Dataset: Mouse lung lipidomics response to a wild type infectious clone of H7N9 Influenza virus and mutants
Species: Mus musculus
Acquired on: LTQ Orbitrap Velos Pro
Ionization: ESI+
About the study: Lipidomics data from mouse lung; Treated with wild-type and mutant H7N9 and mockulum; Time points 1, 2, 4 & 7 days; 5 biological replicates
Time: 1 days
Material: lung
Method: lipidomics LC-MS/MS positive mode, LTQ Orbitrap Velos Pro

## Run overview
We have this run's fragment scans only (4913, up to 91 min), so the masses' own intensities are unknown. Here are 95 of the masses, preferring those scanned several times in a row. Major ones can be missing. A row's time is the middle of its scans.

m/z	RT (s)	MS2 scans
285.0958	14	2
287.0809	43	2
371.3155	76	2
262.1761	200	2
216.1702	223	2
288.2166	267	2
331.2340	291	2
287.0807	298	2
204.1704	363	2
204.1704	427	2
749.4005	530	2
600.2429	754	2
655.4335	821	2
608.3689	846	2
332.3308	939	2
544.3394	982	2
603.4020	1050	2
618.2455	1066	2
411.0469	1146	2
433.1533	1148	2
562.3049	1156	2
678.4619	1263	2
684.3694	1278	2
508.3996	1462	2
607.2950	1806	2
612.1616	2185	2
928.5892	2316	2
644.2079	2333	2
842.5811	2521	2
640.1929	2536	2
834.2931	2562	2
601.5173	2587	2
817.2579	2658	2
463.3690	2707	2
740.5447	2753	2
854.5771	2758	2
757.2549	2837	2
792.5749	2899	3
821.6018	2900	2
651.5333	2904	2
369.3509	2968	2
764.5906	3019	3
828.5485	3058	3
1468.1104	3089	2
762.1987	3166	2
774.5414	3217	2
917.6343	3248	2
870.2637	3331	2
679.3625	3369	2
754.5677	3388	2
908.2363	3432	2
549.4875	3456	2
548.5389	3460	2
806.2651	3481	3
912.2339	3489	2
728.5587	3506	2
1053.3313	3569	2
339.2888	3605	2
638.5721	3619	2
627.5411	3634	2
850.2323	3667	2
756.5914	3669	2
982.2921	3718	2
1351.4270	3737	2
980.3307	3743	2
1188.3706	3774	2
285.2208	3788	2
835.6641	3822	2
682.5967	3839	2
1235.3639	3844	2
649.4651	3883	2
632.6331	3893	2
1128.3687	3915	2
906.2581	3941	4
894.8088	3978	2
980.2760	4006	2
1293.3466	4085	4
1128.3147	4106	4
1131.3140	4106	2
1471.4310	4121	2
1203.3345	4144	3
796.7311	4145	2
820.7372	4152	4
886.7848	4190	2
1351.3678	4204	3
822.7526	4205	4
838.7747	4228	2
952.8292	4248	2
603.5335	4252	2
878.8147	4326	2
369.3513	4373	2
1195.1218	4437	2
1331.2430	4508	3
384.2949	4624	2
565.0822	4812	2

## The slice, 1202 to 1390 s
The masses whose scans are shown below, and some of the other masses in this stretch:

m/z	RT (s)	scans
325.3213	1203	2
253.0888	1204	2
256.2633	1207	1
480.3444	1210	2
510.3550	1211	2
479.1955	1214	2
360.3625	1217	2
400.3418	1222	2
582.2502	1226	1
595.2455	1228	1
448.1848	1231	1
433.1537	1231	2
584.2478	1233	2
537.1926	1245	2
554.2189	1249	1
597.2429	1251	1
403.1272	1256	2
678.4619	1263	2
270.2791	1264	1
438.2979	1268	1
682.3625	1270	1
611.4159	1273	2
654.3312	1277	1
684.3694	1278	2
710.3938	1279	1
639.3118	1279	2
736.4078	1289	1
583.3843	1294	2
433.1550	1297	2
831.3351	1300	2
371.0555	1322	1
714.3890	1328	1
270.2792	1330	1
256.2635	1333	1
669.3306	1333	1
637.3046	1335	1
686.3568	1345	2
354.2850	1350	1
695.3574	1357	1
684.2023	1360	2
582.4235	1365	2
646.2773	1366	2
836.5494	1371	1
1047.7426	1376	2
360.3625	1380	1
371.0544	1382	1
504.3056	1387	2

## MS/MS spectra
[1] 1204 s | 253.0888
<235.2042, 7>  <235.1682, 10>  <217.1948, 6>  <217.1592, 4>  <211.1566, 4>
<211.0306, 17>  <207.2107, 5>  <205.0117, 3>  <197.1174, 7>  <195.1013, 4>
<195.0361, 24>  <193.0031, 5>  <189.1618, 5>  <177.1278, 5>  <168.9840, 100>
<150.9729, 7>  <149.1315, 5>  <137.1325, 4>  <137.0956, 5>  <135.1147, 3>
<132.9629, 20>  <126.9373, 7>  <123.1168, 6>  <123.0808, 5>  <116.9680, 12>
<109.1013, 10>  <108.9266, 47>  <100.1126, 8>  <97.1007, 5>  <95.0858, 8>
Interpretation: By mass alone: 123.1168 C9H15+, 123.0808 C8H11O+, 109.1013 C8H13+, 97.1007 C7H13+, 95.0858 C7H11+.

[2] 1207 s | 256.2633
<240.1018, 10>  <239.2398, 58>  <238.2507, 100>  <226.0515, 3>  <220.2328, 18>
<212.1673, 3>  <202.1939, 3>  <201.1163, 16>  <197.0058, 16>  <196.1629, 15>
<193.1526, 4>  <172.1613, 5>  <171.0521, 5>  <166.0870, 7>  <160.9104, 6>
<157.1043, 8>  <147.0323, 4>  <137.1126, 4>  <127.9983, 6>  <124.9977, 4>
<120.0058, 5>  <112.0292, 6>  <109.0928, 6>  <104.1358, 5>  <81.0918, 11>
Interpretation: Best ion formula, uncertain: C16H34NO+.

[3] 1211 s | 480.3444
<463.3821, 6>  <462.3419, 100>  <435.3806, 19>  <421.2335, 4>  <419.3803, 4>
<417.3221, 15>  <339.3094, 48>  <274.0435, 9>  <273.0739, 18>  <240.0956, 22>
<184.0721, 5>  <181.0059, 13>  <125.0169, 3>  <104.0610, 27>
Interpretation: The ion is C24H51NO6P+. This scan alone may not settle the call.

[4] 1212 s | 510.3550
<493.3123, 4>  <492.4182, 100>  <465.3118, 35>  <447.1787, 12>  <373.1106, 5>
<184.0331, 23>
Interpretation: Best ion formula, uncertain: C25H53NO7P+. This scan alone may not settle the call. Some main peaks are unassigned, so the spectrum may be mixed.

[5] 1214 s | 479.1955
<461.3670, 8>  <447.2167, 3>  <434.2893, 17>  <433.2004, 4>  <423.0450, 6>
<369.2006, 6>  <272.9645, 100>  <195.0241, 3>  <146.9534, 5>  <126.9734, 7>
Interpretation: Best ion formula, uncertain: C21H37O8P2+. This scan alone may not settle the call. Some main peaks are unassigned, so the spectrum may be mixed.

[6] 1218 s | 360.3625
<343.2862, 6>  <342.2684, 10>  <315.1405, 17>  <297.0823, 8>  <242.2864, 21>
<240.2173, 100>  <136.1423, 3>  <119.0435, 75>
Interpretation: The ion is C25H46N+. This scan alone may not settle the call.

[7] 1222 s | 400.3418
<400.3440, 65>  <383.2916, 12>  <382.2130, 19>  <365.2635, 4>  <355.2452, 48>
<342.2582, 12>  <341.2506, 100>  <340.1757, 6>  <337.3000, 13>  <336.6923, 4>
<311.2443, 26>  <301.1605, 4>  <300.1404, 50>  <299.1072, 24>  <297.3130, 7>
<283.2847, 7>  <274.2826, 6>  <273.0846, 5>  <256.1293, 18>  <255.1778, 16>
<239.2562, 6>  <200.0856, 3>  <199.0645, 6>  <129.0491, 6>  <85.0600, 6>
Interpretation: Best ion formula, uncertain: C23H46NO4+. Some main peaks are unassigned, so the spectrum may be mixed.

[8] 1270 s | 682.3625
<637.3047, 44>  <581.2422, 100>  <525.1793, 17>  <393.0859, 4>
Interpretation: Losses from the precursor: C2H7N to 637.3047. Candidate ion formulas, none certain: C31H56NO15+ 0.78. Under C31H56NO15+: peaks explained: 637.3047 C29H49O15+, 581.2422 C25H41O15+, 525.1793 C21H33O15+.

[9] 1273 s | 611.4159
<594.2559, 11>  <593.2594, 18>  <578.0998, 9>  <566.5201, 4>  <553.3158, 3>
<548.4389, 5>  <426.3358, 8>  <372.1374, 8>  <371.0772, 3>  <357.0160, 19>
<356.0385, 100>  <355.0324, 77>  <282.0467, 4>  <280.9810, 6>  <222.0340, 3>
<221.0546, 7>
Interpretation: Reads as siloxane background ion. This scan alone may not settle the call.

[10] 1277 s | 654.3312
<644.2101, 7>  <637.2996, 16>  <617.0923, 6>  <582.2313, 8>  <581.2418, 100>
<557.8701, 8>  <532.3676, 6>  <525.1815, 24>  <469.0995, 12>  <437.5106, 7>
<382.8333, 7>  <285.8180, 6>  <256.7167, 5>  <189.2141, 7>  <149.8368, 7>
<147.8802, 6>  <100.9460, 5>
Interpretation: Best ion formula, uncertain: C33H54NO8P2+. The call may need more than this one scan.
Assigned peaks: m/z 581.2418 C29H43O8P2+ loss of C4H11N | m/z 525.1815 C25H35O8P2+
Candidates for C33H50O8P2 [M+NH4]+, with the chance of each: CC(C)(C)c1ccc(OP2(=O)OCC3(CO2)COP(=O)(Oc2ccc(C(C)(C)C)cc2C(C)(C)C)OC3)c(C(C)(C)C)c1 (0.30) | not listed (0.70)

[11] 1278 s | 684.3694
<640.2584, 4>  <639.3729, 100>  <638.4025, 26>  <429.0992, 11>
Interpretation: Reads as siloxane background ion. This scan alone may not settle the call.

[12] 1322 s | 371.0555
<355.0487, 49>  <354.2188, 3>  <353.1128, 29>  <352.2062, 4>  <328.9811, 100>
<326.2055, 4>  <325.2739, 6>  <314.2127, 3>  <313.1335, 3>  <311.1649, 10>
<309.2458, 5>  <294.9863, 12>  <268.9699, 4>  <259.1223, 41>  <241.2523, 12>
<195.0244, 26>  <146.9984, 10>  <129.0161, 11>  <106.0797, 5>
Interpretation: Reads as metal adduct ion. This scan alone may not settle the call.

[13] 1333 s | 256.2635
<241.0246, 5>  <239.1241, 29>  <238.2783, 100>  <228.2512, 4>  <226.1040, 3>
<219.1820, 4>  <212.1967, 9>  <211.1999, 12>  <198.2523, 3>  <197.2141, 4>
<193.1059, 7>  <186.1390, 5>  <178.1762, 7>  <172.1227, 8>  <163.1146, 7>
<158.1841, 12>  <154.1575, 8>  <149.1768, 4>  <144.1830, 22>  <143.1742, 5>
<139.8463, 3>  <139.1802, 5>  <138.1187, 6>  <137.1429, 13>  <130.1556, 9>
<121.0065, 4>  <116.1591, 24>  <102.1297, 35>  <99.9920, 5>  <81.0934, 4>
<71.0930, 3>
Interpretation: Best ion formula, uncertain: C16H34NO+. This scan alone may not settle the call. Some main peaks are unassigned, so the spectrum may be mixed.

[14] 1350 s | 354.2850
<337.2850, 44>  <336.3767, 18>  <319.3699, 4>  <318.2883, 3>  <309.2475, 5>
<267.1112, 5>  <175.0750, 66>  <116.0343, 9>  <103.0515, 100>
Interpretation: Reads as siloxane background ion. This scan alone may not settle the call.

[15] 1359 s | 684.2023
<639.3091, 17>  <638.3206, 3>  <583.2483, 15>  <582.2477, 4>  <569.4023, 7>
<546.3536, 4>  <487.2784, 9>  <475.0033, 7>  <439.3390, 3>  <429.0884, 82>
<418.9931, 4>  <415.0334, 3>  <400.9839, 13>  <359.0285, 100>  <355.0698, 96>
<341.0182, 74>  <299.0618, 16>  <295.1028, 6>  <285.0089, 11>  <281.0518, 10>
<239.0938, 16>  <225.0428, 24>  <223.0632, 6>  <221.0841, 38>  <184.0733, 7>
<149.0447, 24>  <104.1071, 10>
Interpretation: Reads as siloxane background ion.

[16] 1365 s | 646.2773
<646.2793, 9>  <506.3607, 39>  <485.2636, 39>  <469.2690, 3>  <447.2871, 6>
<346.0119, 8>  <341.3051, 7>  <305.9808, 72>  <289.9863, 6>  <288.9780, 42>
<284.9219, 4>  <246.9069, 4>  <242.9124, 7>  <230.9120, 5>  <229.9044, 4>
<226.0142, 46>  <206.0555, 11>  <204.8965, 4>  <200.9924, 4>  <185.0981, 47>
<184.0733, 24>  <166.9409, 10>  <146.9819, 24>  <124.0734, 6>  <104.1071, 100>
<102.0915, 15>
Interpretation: By mass alone: 104.1071 C5H14NO+, 102.0915 C5H12NO+. Often a marker: 104.1071 (choline); isomers are possible.

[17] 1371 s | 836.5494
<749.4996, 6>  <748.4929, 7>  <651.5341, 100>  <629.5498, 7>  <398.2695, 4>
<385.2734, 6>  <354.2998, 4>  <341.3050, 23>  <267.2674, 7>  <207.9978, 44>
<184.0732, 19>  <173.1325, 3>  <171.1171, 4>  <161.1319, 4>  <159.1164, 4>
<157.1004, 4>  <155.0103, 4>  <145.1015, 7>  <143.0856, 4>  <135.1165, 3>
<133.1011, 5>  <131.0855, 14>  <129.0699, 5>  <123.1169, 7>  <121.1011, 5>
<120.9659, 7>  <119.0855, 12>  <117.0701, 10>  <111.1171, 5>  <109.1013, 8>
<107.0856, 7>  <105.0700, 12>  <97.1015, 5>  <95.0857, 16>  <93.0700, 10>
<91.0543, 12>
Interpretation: By mass alone: 145.1015 C11H13+, 133.1011 C10H13+, 131.0855 C10H11+, 123.1169 C9H15+, 119.0855 C9H11+, 117.0701 C9H9+, 109.1013 C8H13+, 107.0856 C8H11+, 105.0700 C8H9+, 95.0857 C7H11+, 93.0700 C7H9+, 91.0543 C7H7+.

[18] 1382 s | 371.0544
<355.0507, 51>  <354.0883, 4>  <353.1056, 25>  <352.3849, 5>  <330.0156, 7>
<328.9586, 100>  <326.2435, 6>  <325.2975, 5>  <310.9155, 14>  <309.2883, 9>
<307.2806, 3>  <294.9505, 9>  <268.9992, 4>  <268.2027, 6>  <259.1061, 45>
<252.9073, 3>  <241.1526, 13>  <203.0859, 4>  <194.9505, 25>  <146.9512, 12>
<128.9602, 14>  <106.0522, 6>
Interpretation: Reads as metal adduct ion. This scan alone may not settle the call.

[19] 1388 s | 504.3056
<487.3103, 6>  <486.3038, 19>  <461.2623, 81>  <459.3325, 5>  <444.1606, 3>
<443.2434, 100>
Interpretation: The ion is C23H48NNaO7P+. This scan alone may not settle the call.

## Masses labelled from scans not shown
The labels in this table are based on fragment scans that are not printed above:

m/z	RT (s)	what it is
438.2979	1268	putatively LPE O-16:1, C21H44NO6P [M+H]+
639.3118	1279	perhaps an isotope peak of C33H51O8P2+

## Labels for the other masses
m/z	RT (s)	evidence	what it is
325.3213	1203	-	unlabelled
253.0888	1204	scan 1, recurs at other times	unlabelled (perhaps background, or a peak's tail)
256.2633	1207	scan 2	tentatively C16H34NO+
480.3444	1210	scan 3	probably C24H51NO6P+
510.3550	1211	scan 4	tentatively C25H53NO7P+ (the spectrum may be mixed)
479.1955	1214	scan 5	tentatively C21H37O8P2+ (the spectrum may be mixed)
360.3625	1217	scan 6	probably C25H46N+
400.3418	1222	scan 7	tentatively C23H46NO4+ (the spectrum may be mixed)
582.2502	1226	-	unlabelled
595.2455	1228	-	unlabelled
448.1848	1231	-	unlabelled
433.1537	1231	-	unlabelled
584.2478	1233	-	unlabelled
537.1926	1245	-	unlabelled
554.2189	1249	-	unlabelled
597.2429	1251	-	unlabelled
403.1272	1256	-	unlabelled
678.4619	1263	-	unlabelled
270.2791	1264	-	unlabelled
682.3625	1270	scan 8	unlabelled
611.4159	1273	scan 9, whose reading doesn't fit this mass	unlabelled
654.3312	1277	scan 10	tentatively C33H54NO8P2+
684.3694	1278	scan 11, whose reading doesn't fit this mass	unlabelled
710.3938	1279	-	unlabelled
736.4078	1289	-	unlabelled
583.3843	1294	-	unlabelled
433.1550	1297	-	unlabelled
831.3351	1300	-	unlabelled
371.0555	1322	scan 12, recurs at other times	probably a metal adduct ion (perhaps background, or a peak's tail)
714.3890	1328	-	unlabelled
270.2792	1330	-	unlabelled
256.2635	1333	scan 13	tentatively C16H34NO+ (the spectrum may be mixed)
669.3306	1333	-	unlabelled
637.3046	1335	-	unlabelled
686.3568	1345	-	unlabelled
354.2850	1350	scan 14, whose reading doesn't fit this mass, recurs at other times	unlabelled (perhaps background, or a peak's tail)
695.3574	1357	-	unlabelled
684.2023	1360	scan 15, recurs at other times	probably a siloxane background ion (perhaps background, or a peak's tail)
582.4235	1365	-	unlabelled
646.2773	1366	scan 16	unlabelled
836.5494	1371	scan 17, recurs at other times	unlabelled (perhaps background, or a peak's tail)
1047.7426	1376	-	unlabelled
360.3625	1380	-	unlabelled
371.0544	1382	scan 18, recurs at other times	probably a metal adduct ion (perhaps background, or a peak's tail)
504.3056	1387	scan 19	probably C23H48NNaO7P+